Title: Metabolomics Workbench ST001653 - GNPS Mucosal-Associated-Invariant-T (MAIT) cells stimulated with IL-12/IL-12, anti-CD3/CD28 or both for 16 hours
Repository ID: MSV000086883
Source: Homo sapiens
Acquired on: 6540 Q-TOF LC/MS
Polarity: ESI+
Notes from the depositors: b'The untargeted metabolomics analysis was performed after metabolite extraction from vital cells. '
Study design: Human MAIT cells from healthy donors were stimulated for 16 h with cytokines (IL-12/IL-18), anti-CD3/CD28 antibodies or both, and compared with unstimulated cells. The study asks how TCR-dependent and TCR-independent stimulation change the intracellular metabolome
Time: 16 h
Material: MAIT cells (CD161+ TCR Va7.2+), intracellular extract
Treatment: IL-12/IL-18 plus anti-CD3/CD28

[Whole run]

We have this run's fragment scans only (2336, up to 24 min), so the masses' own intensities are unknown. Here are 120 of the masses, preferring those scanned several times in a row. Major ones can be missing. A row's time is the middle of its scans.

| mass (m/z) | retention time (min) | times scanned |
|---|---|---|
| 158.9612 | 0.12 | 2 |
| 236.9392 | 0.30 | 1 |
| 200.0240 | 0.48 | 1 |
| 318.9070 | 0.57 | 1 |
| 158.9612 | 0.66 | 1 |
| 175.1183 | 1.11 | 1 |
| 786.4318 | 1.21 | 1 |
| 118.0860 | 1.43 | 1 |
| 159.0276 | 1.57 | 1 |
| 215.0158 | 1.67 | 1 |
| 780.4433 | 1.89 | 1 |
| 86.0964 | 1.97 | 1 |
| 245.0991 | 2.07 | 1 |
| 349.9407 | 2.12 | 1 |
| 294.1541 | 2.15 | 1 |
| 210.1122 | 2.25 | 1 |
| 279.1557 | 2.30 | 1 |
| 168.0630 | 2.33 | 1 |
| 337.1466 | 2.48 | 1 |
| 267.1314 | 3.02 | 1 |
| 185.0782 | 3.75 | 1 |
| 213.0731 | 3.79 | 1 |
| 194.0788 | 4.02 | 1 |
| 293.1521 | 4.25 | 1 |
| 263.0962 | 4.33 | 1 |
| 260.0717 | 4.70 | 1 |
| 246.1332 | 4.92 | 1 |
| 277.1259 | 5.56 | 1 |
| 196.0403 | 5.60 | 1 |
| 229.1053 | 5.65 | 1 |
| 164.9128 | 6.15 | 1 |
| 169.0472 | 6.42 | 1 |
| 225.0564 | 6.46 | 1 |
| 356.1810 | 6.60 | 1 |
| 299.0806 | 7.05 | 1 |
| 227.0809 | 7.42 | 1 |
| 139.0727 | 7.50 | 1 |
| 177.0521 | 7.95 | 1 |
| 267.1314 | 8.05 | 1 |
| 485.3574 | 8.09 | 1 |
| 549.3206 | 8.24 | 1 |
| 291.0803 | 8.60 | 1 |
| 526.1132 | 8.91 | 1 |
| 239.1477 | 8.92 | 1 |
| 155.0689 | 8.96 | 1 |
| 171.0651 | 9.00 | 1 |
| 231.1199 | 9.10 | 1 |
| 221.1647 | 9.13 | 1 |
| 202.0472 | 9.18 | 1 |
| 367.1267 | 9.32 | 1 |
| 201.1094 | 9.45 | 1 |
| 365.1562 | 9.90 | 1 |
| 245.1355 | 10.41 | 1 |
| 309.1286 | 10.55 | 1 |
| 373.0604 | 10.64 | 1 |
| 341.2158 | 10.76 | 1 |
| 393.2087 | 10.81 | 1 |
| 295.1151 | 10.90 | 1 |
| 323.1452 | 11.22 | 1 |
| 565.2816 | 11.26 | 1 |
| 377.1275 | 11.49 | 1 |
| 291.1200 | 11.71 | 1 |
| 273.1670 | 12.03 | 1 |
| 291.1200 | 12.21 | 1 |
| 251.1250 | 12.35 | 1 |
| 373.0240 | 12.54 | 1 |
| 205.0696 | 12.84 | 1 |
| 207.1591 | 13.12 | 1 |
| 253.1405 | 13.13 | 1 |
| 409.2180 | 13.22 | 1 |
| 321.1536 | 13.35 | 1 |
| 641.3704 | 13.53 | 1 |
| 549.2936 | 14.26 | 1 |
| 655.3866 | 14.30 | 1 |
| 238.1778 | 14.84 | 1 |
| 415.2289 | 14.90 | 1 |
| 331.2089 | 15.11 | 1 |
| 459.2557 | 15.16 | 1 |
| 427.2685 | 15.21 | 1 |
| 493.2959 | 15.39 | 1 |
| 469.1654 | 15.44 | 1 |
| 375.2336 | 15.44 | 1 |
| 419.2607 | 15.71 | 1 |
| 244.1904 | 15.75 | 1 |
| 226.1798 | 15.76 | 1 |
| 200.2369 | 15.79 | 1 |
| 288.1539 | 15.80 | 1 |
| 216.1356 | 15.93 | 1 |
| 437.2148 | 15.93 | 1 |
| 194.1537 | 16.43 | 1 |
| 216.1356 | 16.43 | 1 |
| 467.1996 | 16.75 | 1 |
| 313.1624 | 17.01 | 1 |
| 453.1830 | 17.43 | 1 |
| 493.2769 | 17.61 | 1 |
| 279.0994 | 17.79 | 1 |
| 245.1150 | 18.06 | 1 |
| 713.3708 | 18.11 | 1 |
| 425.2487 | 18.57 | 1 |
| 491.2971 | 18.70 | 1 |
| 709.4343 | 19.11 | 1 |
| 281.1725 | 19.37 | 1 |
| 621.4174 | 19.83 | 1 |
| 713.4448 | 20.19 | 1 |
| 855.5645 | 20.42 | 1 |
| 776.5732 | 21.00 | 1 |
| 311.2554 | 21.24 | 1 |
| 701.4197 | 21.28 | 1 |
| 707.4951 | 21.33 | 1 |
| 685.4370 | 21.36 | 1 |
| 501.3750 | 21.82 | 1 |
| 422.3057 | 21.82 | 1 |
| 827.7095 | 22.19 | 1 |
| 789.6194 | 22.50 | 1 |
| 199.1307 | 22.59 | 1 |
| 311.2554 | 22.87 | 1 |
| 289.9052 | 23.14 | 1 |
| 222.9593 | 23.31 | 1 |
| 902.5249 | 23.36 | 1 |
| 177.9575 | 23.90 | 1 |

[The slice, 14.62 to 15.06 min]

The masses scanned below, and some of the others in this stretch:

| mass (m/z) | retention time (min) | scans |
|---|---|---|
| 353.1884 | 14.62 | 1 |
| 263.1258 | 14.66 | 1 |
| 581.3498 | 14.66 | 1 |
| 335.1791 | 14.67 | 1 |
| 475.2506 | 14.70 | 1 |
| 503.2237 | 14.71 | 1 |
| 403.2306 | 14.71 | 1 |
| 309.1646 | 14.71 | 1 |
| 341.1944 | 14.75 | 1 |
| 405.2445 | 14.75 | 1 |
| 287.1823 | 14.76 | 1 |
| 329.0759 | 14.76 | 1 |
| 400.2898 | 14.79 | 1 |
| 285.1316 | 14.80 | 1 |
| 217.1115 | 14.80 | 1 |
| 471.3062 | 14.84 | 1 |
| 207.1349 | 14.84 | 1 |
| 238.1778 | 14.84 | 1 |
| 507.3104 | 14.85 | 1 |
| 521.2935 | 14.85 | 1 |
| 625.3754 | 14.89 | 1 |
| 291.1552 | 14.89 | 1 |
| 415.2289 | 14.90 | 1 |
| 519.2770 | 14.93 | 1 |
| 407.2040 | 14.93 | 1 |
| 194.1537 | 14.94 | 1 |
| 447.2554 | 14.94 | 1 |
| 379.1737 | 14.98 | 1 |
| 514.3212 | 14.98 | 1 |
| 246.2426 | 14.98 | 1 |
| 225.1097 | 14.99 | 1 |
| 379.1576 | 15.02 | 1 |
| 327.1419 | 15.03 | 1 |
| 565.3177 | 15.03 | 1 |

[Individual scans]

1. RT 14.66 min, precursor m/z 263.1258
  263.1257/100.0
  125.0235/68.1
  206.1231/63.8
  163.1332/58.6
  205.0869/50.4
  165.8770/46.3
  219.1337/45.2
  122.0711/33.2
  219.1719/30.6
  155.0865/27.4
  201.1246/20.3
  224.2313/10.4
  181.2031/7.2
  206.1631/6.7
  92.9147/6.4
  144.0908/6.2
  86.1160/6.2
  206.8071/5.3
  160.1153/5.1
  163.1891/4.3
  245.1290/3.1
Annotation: By mass alone: 163.1332 C8H19O3+, 125.0235 C6H5O3+.

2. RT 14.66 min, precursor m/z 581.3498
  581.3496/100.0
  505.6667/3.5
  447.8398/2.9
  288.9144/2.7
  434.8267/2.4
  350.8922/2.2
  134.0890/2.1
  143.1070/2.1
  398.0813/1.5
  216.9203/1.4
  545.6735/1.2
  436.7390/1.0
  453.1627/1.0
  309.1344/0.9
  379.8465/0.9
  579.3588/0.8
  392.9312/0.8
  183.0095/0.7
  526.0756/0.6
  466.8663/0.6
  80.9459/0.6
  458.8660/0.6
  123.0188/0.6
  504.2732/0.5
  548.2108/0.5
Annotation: By mass alone: 143.1070 C8H15O2+, 123.0188 C5H3N2O2+.

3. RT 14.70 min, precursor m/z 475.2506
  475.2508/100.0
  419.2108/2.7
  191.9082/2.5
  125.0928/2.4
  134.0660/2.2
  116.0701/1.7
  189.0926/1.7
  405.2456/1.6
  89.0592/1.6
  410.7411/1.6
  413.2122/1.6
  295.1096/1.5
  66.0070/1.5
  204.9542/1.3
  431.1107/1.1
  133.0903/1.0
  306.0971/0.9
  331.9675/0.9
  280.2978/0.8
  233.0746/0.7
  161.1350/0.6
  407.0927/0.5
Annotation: By mass alone: 116.0701 C5H10NO2+, 89.0592 C4H9O2+. Possible markers: 89.0592 (polyethylene glycol unit).

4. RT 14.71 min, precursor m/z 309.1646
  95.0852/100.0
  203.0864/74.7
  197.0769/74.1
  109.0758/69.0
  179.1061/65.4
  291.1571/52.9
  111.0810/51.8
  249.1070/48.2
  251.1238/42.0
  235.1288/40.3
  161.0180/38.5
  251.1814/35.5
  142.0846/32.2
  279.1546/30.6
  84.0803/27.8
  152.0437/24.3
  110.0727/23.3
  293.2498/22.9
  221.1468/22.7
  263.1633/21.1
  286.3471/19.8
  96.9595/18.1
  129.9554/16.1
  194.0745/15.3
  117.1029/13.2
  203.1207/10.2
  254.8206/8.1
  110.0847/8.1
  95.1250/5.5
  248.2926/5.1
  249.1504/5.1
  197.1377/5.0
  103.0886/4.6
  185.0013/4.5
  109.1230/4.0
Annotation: Mass differences fit CH2O to 279.1546. By mass alone: 117.1029 C5H13N2O+, 111.0810 C7H11O+, 109.0758 C6H9N2+, 95.0852 C7H11+, 84.0803 C5H10N+. Possible markers: 84.0803 (lysine or pipecolate immonium).

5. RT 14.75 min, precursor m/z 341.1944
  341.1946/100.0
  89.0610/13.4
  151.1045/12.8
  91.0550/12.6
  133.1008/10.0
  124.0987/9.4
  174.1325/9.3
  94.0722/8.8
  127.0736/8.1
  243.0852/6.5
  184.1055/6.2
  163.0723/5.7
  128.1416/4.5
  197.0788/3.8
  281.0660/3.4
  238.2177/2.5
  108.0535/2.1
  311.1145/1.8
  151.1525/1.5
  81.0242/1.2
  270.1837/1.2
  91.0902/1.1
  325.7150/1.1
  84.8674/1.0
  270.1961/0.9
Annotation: By mass alone: 133.1008 C10H13+, 91.0550 C7H7+. Possible markers: 91.0550 (benzyl or tropylium).

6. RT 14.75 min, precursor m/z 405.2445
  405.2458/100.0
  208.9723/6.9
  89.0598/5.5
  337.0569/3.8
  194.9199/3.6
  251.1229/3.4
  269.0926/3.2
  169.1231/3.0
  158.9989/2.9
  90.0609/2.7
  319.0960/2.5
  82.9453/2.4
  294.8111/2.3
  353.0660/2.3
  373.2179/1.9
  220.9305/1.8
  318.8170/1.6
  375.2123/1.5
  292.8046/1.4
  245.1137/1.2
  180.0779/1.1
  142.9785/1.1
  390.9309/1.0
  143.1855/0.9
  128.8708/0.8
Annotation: Best ion formula, uncertain: C18H38NaO8+. Another ion of the same compound would help confirm this.

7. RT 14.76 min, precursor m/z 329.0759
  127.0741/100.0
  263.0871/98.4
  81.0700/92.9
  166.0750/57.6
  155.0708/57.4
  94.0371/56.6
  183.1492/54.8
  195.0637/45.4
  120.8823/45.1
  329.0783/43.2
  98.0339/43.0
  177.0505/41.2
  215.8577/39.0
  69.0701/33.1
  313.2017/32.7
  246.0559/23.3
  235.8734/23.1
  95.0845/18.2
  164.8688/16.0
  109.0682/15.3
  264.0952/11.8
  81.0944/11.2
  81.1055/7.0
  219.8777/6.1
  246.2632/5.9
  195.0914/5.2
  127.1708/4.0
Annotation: By mass alone: 155.0708 C8H11O3+, 98.0339 C3H4N3O+, 81.0700 C6H9+, 69.0701 C5H9+.

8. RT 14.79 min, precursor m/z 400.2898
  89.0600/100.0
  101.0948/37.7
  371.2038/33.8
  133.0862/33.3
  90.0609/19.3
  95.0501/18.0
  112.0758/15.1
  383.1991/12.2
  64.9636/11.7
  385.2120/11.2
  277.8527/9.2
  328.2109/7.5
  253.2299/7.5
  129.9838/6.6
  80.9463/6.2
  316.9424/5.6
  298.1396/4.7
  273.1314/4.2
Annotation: Likely formula C18H38O8 ([M+NH4]+, ion C18H42NO8+). A better scan would help confirm this. (p = 0.70).
Chance of each structure for C18H38O8 [M+NH4]+: 24% CCCCOCCOCCOCCOCCOCCOCCOCCO; 76% something else
Annotated peaks: 89.0600 C4H9O2+; 133.0862 C6H13O3+

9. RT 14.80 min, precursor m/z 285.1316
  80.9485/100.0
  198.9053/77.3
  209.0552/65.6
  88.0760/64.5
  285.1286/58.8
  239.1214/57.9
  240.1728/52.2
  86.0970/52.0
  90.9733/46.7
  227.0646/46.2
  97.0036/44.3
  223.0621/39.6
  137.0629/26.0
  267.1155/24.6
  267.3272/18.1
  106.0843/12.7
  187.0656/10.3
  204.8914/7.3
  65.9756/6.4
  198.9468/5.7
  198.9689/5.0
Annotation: By mass alone: 88.0760 C4H10NO+, 86.0970 C5H12N+. Possible markers: 86.0970 (leucine or isoleucine immonium).

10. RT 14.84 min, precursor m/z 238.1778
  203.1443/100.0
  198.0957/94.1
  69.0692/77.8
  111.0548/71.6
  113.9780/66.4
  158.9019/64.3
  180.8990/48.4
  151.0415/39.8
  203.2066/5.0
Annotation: Composition C12H25NNaO2+; not identified further. Another ion of the same compound would help confirm this. Much of the strong signal is not assigned to this ion.

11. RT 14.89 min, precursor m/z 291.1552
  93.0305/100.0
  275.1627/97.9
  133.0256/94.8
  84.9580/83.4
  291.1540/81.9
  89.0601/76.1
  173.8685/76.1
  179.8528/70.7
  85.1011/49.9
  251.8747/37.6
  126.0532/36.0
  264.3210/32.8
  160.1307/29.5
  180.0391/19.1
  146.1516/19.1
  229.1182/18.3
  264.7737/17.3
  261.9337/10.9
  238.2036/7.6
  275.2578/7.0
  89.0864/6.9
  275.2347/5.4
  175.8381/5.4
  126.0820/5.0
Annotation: By mass alone: 89.0601 C4H9O2+, 85.1011 C6H13+. Possible markers: 89.0601 (polyethylene glycol unit).

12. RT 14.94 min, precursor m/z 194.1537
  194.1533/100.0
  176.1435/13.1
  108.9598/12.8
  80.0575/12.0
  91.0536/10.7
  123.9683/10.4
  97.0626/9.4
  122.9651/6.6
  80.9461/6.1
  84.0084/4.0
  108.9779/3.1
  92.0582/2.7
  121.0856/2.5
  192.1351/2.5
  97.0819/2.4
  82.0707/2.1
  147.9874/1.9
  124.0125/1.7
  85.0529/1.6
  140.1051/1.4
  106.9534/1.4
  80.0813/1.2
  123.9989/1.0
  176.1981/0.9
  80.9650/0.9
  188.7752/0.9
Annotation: Likely formula C12H19NO ([M+H]+, ion C12H20NO+).

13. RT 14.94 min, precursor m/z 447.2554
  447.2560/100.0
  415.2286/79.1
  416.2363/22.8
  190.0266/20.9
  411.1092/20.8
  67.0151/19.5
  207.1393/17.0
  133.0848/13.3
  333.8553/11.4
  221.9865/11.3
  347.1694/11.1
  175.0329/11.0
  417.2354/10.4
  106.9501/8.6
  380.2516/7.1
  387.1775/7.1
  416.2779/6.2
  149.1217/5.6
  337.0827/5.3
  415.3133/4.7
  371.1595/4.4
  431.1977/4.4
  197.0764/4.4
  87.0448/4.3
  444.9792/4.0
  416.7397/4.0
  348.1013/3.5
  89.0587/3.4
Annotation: Mass differences fit CH4O to 415.2286. By mass alone: 87.0448 C4H7O2+.

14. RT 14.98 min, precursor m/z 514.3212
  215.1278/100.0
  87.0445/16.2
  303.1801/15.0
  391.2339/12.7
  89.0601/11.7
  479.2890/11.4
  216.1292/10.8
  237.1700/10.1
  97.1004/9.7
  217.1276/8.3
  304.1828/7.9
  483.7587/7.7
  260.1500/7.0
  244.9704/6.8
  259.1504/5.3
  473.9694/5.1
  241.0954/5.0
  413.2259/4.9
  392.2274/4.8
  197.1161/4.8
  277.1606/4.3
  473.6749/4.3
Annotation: Best ion formula, uncertain: C23H48NO11+. A better scan would help confirm this. (p = 0.70).
Chance of each structure for C23H44O11 [M+NH4]+: 10% O=C(O)CCCCCCCC(=O)OCCOCCOCCOCCOCCOCCOCCO (in silico); 4% O=C(CCCCCCCC(=O)OCCOCCOCCOCCO)OCCOCCOCCO (in silico); 86% something else
Annotated peaks: 87.0445 C4H7O2+; 89.0601 C4H9O2+; 97.1004 C7H13+; 197.1161 C11H17O3+; 215.1278 C11H19O4+; 237.1700 C11H25O5+; 260.1500 C12H22NO5+

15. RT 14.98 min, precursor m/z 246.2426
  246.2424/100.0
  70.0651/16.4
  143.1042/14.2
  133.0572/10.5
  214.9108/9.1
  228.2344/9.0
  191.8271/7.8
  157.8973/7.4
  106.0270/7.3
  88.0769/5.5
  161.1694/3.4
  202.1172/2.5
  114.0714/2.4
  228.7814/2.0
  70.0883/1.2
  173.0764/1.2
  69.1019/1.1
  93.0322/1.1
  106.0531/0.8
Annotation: Composition C14H32NO2+; not identified further.

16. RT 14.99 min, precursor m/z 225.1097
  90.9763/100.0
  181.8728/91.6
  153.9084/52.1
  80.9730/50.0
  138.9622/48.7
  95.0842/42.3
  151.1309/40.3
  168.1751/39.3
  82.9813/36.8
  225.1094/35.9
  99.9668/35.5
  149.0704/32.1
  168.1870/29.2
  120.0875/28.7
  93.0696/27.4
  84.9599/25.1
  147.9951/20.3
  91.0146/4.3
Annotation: Best ion formula, uncertain: C10H18NaO4+. A better scan would help confirm this. Much of the strong signal is not assigned to this ion.

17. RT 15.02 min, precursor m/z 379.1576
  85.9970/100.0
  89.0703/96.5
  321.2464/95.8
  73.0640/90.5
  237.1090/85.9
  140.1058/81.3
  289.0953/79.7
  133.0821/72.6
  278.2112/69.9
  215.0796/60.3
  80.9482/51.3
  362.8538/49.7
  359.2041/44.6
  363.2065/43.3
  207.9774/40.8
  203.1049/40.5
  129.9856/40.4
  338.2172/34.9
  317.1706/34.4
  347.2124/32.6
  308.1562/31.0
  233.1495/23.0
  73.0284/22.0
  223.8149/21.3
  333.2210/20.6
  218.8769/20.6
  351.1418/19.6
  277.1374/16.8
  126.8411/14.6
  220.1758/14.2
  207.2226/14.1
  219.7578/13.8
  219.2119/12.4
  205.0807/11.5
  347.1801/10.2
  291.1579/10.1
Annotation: By mass alone: 89.0703 C3H9N2O+, 73.0284 C3H5O2+.

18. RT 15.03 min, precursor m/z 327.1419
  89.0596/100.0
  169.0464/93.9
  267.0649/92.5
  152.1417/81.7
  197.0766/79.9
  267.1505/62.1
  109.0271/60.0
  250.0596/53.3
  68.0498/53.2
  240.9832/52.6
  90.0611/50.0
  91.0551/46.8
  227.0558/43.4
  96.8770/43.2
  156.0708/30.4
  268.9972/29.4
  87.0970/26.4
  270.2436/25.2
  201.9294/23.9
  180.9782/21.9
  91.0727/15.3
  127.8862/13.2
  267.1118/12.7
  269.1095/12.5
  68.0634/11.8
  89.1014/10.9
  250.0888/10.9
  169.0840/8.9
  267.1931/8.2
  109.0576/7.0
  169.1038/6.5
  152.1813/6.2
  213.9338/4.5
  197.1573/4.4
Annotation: By mass alone: 91.0551 C7H7+, 89.0596 C4H9O2+, 68.0498 C4H6N+. Possible markers: 91.0551 (benzyl or tropylium), 89.0596 (polyethylene glycol unit).

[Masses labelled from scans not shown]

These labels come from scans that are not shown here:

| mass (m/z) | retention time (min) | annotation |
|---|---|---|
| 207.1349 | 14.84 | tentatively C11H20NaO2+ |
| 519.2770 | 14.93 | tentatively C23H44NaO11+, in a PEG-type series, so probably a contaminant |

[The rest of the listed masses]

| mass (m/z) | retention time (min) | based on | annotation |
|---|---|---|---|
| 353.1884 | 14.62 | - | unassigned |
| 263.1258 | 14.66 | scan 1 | unassigned |
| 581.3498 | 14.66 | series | probably a PEG-type polymer or detergent, one of a series 44.026 Da apart in neutral mass |
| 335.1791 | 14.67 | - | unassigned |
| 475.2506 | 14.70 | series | probably a PEG-type polymer or detergent, one of a series 44.026 Da apart in neutral mass |
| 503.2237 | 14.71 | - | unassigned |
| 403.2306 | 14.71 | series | probably a PEG-type polymer or detergent, one of a series 44.026 Da apart in neutral mass |
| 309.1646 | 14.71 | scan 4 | unassigned |
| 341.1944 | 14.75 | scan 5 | unassigned |
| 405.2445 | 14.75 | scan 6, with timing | probably [M+Na]+ of the molecule that gives 400.2898 (C18H38O8) |
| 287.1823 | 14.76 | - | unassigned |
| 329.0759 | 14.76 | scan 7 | unassigned |
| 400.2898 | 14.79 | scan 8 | probably C18H38O8 [M+NH4]+ |
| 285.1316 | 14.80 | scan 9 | unassigned |
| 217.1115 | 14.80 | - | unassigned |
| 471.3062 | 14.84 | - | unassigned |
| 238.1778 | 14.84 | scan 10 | probably C12H25NNaO2+ (the spectrum may be mixed) |
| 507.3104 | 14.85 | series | probably a PEG-type polymer or detergent, one of a series 44.026 Da apart in neutral mass |
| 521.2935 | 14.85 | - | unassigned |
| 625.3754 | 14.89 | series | probably a PEG-type polymer or detergent, one of a series 44.026 Da apart in neutral mass |
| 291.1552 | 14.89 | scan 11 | unassigned |
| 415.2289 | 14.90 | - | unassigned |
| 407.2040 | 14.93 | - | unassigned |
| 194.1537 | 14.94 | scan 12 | probably C12H19NO [M+H]+ |
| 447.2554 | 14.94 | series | probably a PEG-type polymer or detergent, one of a series 44.026 Da apart in neutral mass |
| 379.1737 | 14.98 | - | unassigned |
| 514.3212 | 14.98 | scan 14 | tentatively C23H48NO11+ |
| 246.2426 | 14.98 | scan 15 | probably C14H32NO2+ |
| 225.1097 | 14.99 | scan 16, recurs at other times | tentatively C10H18NaO4+ (the spectrum may be mixed) (perhaps background, or a peak's tail) |
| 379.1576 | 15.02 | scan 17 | unassigned |
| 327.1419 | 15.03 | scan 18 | unassigned |
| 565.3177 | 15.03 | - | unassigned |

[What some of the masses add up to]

- At 14.79 min, 2 masses probably come from one molecule, C18H38O8: 400.2898 [M+NH4]+ and 405.2445 [M+Na]+.